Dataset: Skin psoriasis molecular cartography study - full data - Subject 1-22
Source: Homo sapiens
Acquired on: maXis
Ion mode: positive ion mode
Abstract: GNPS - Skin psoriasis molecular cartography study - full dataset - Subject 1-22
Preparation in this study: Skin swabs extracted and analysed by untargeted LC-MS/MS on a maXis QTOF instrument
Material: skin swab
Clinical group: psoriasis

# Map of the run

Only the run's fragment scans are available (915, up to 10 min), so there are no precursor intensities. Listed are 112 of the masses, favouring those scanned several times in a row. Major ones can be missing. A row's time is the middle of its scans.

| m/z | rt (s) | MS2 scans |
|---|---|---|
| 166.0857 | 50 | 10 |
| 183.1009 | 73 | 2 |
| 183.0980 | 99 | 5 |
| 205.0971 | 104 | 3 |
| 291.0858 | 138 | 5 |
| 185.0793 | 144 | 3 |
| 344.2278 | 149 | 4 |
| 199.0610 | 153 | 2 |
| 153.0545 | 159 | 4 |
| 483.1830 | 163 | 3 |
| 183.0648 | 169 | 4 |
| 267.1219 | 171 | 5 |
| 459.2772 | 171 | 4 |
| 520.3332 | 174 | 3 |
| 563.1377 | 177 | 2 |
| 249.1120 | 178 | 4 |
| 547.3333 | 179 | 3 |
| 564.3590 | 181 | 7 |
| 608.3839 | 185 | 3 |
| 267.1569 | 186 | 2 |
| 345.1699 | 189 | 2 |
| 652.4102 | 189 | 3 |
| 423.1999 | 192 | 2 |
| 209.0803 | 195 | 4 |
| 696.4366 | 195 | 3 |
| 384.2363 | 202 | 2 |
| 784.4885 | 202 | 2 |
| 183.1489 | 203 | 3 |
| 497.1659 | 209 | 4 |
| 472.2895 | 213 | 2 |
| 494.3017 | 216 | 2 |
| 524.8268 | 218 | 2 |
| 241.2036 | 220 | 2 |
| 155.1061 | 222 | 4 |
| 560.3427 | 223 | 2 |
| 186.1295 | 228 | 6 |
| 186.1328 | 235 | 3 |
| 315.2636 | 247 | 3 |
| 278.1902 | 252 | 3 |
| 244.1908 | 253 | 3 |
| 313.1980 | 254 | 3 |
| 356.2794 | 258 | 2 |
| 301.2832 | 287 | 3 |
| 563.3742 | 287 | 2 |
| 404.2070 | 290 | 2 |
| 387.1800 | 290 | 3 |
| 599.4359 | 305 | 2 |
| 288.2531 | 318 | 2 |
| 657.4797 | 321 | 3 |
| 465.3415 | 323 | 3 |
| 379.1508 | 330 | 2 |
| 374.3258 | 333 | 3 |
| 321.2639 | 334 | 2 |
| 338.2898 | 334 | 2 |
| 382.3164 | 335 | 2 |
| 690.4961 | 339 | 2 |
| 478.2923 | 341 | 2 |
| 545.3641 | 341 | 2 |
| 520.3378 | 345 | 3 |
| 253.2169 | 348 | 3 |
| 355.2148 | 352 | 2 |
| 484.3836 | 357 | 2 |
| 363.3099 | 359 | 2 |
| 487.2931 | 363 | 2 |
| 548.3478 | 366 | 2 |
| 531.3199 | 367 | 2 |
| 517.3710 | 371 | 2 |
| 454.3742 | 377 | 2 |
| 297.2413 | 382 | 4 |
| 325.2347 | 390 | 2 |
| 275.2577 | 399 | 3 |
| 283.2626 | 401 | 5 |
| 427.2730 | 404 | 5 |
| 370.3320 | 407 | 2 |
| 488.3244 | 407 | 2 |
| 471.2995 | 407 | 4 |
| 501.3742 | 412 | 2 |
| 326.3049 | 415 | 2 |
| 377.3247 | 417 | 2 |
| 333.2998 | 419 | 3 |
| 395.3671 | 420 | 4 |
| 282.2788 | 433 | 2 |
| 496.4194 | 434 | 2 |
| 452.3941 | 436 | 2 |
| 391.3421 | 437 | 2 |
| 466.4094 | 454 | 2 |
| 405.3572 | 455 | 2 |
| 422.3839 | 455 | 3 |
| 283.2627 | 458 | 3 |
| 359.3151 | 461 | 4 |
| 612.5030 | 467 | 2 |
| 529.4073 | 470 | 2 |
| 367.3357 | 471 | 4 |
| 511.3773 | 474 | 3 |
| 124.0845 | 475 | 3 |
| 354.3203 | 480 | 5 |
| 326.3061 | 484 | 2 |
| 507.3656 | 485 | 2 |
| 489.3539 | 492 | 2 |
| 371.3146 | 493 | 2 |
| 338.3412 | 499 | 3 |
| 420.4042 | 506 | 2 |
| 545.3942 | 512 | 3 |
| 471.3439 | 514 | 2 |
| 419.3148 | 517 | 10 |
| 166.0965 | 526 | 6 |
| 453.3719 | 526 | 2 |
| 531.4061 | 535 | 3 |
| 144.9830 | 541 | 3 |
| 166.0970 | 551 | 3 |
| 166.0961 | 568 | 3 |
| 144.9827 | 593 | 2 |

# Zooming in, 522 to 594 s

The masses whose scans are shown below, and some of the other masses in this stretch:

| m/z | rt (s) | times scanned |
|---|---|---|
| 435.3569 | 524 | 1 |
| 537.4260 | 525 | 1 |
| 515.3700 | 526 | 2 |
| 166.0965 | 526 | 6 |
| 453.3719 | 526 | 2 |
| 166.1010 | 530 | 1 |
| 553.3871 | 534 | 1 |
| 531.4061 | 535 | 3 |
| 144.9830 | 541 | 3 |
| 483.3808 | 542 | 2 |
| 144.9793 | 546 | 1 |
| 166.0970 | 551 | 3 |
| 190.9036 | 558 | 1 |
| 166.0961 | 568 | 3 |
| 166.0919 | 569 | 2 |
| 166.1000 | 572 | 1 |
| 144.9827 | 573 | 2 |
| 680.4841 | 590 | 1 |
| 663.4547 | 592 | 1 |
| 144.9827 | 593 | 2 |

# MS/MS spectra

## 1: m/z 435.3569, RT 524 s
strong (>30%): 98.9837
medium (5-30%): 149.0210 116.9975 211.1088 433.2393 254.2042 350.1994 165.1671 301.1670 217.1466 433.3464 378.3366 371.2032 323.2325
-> [M+H]+ of C24H51O4P; a weak lead is Tris(2-ethylhexyl)phosphate, CCCCC(CC)COP(=O)(OCC(CC)CCCC)OCC(CC)CCCC or something close to it. Estimated probability 0.60.
Peaks:
  323.2325: C16H36O4P+
  211.1088: C8H20O4P+
  98.9837: H4O4P+
Ranked candidates for C24H51O4P [M+H]+:
  0.39 Tris(2-ethylhexyl)phosphate, CCCCC(CC)COP(=O)(OCC(CC)CCCC)OCC(CC)CCCC
  0.05 trioctyl phosphate, CCCCCCCCOP(=O)(OCCCCCCCC)OCCCCCCCC
  0.56 something else

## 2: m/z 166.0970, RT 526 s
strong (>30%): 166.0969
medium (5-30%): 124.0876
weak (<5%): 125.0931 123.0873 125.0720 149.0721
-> Ion C8H12N3O+, likely [M+H]+ of C8H11N3O; structure open. A better scan would help confirm this. Estimated probability 0.72.
Peaks:
  166.0969: precursor
  125.0720: C6H9N2O+ loss of C2H3N
  124.0876: C6H10N3+ loss of C2H2O
Ranked candidates for C8H11N3O [M+H]+:
  0.06 N-(2,5-dimethylpyrimidin-4-yl)acetamide, CC(=O)Nc1nc(C)ncc1C (in silico)
  0.03 CC(=O)Nc1cnc(C)nc1C (in silico)
  0.03 CC(=O)Nc1nc(C)cnc1C (in silico)
  0.88 something else

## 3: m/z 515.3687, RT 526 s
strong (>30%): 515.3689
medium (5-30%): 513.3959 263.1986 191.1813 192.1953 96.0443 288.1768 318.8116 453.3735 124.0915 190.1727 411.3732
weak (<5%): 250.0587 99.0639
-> Best ion formula, uncertain: C32H51O5+. A better scan would help confirm this.

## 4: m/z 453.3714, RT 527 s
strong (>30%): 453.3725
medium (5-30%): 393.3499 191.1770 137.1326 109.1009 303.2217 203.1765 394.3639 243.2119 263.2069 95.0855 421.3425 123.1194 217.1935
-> The ion is C31H49O2+.

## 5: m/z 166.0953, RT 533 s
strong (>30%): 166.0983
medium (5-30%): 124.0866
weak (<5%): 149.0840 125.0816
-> Best ion formula, uncertain: C8H12N3O+. Estimated probability 0.59.
Peaks:
  166.0983: precursor
  124.0866: C6H10N3+ loss of C2H2O

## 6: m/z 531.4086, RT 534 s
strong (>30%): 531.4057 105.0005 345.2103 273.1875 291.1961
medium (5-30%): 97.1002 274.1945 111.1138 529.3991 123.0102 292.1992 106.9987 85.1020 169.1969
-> Level 3: C30H58O5S | [M+H]+ | C(CCCCC(O)CCCCC)COC(=O)CCSCCC(=O)OCCCCCCCCCCCC or isomer Branching and double-bond position are not determined by this spectrum.
Peaks:
  345.2103: C18H33O4S+
  291.1961: C18H27O3+
  273.1875: C15H29O2S+
  123.0102: C3H7O3S+
  105.0005: C3H5O2S+
  97.1002: C7H13+
  85.1020: C6H13+

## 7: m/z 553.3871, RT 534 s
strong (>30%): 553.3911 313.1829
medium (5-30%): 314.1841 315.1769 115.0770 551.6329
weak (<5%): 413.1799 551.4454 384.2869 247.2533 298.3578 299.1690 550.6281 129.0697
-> Appears at about the same time as scan 6, and the two masses fit one molecule, C30H58O5S, as [M+H]+ there and [M+Na]+ here. Likely CCCCCCCCCCCCOC(=O)CCSCCC(=O)OCCCCCCC(O)CCCCC or a close isomer (C30H58O5S, [M+Na]+). Another ion of the same compound would help confirm this. Estimated probability 0.90.
Peaks:
  553.3911: precursor
  299.1690: C16H27O3S+
  129.0697: C10H9+

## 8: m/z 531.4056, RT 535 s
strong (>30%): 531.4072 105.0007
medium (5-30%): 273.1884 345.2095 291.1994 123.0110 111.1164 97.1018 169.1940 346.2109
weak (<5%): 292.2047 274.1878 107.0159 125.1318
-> Comes out with scan 7, and together they fit one molecule, C30H58O5S, as [M+Na]+ there and [M+H]+ here. [M+H]+ of C30H58O5S; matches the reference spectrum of CCCCCCCCCCCCOC(=O)CCSCCC(=O)OCCCCCCC(O)CCCCC. Chain isomers are possible.
Peaks:
  531.4072: precursor
  345.2095: C18H33O4S+
  291.1994: C15H31O3S+
  273.1884: C15H29O2S+
  169.1940: C12H25+
  125.1318: C9H17+
  123.0110: C3H7O3S+
  111.1164: C8H15+
  105.0007: C3H5O2S+
  97.1018: C7H13+

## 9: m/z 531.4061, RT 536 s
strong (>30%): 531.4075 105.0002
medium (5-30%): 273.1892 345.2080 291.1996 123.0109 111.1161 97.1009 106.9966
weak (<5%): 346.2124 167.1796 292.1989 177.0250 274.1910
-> Appears at about the same time as scan 7, and the two masses fit one molecule, C30H58O5S, as [M+Na]+ there and [M+H]+ here. [M+H]+ of C30H58O5S; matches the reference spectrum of CCCCCCCCCCCCOC(=O)CCSCCC(=O)OCCCCCCC(O)CCCCC. Chain isomers are possible.
Peaks:
  531.4075: precursor
  345.2080: C18H33O4S+
  291.1996: C15H31O3S+
  273.1892: C15H29O2S+
  167.1796: C12H23+
  123.0109: C3H7O3S+
  111.1161: C8H15+
  105.0002: C3H5O2S+
  97.1009: C7H13+

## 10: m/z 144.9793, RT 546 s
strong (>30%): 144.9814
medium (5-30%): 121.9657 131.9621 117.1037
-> Likely inorganic or metal-containing ion. A better scan would help confirm this. Estimated probability 0.56.

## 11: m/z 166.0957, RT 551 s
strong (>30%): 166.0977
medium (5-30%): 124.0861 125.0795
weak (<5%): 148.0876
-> Ion C8H12N3O+, likely [M+H]+ of C8H11N3O; structure open. Estimated probability 0.94.
Peaks:
  166.0977: precursor
  148.0876: C8H10N3+ loss of H2O
  124.0861: C6H10N3+ loss of C2H2O
Ranked candidates for C8H11N3O [M+H]+:
  0.35 N-(4,6-dimethylpyrimidin-2-yl)acetamide, CC(=O)Nc1nc(C)cc(C)n1
  0.05 N-(2,4-diaminophenyl)acetamide, CC(=O)Nc1ccc(N)cc1N
  0.60 something else

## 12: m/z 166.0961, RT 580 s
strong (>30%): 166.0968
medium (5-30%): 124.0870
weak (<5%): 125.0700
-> Ion C8H12N3O+, likely [M+H]+ of C8H11N3O; structure open. Estimated probability 0.98. Class: Organonitrogen compounds.
Peaks:
  166.0968: precursor
  125.0700: C6H9N2O+ loss of C2H3N
  124.0870: C6H10N3+ loss of C2H2O

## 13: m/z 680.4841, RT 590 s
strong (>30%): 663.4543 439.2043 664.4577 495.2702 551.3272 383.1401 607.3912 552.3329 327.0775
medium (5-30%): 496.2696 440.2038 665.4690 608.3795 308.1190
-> [M+NH4]+ of C42H63O4P, probably Tris(2,4-di-tert-butylphenyl)phosphate, CC(C)(C)c1ccc(OP(=O)(Oc2ccc(C(C)(C)C)cc2C(C)(C)C)Oc2ccc(C(C)(C)C)cc2C(C)(C)C)c(C(C)(C)C)c1. Estimated probability 0.81.
Peaks:
  664.4577: C42H65O4P+•
  663.4543: C42H64O4P+ loss of NH3
  607.3912: C38H56O4P+ loss of C4H11N
  552.3329: C34H49O4P+•
  551.3272: C34H48O4P+
  496.2696: C30H41O4P+•
  439.2043: C26H32O4P+
  383.1401: C22H24O4P+
  327.0775: C18H16O4P+
Ranked candidates for C42H63O4P [M+NH4]+:
  0.81 Tris(2,4-di-tert-butylphenyl)phosphate, CC(C)(C)c1ccc(OP(=O)(Oc2ccc(C(C)(C)C)cc2C(C)(C)C)Oc2ccc(C(C)(C)C)cc2C(C)(C)C)c(C(C)(C)C)c1
  0.19 something else

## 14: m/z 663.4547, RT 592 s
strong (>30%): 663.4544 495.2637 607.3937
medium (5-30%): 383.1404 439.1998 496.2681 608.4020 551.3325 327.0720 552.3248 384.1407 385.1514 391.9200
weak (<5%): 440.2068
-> Comes out with scan 13, and the two masses fit one molecule, C42H63O4P, as [M+NH4]+ there and [M+H]+ here. [M+H]+ of C42H63O4P, probably Tris(2,4-di-tert-butylphenyl)phosphate, CC(C)(C)c1ccc(OP(=O)(Oc2ccc(C(C)(C)C)cc2C(C)(C)C)Oc2ccc(C(C)(C)C)cc2C(C)(C)C)c(C(C)(C)C)c1. Estimated probability 0.80.
Peaks:
  663.4544: precursor
  608.4020: C38H57O4P+•
  607.3937: C38H56O4P+ loss of C4H8
  495.2637: C30H40O4P+
  439.1998: C26H32O4P+
  383.1404: C22H24O4P+
Ranked candidates for C42H63O4P [M+H]+:
  0.80 Tris(2,4-di-tert-butylphenyl)phosphate, CC(C)(C)c1ccc(OP(=O)(Oc2ccc(C(C)(C)C)cc2C(C)(C)C)Oc2ccc(C(C)(C)C)cc2C(C)(C)C)c(C(C)(C)C)c1
  0.20 something else

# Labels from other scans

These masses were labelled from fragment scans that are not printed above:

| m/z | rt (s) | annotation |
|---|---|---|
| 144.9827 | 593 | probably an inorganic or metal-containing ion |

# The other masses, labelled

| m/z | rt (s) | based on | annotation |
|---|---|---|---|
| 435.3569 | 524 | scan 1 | tentatively Tris(2-ethylhexyl)phosphate or an isomer, C24H51O4P [M+H]+, usually a lab contaminant |
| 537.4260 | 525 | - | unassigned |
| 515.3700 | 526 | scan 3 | tentatively C32H51O5+ |
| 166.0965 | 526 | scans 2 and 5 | probably C8H11N3O [M+H]+ |
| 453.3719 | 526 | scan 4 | probably C31H49O2+ |
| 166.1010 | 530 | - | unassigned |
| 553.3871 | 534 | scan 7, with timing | probably [M+Na]+ of the molecule that gives 531.4061 (putatively CCCCCCCCCCCCOC(=O)CCSCCC(=O)OCCCCCCC(O)CCCCC or an isomer), usually a lab contaminant |
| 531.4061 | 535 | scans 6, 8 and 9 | putatively CCCCCCCCCCCCOC(=O)CCSCCC(=O)OCCCCCCC(O)CCCCC or an isomer, C30H58O5S [M+H]+, usually a lab contaminant |
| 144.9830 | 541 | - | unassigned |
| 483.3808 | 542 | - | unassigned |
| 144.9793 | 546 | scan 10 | probably an inorganic or metal-containing ion |
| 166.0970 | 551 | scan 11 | probably C8H11N3O [M+H]+ |
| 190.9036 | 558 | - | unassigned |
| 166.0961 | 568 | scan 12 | probably C8H11N3O [M+H]+ |
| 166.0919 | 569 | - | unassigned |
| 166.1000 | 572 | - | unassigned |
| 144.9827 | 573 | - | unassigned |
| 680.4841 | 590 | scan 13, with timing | probably [M+NH4]+ of the molecule that gives 663.4547 (likely Tris(2,4-di-tert-butylphenyl)phosphate), usually a lab contaminant |
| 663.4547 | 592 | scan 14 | likely Tris(2,4-di-tert-butylphenyl)phosphate, C42H63O4P [M+H]+, usually a lab contaminant |

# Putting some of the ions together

- At 535 s, 2 masses probably come from one molecule, putatively CCCCCCCCCCCCOC(=O)CCSCCC(=O)OCCCCCCC(O)CCCCC or an isomer (C30H58O5S), usually a lab contaminant: 531.4061 [M+H]+ and 553.3871 [M+Na]+.
- At 592 s, 2 masses probably come from one molecule, likely Tris(2,4-di-tert-butylphenyl)phosphate (C42H63O4P), usually a lab contaminant: 663.4547 [M+H]+ and 680.4841 [M+NH4]+.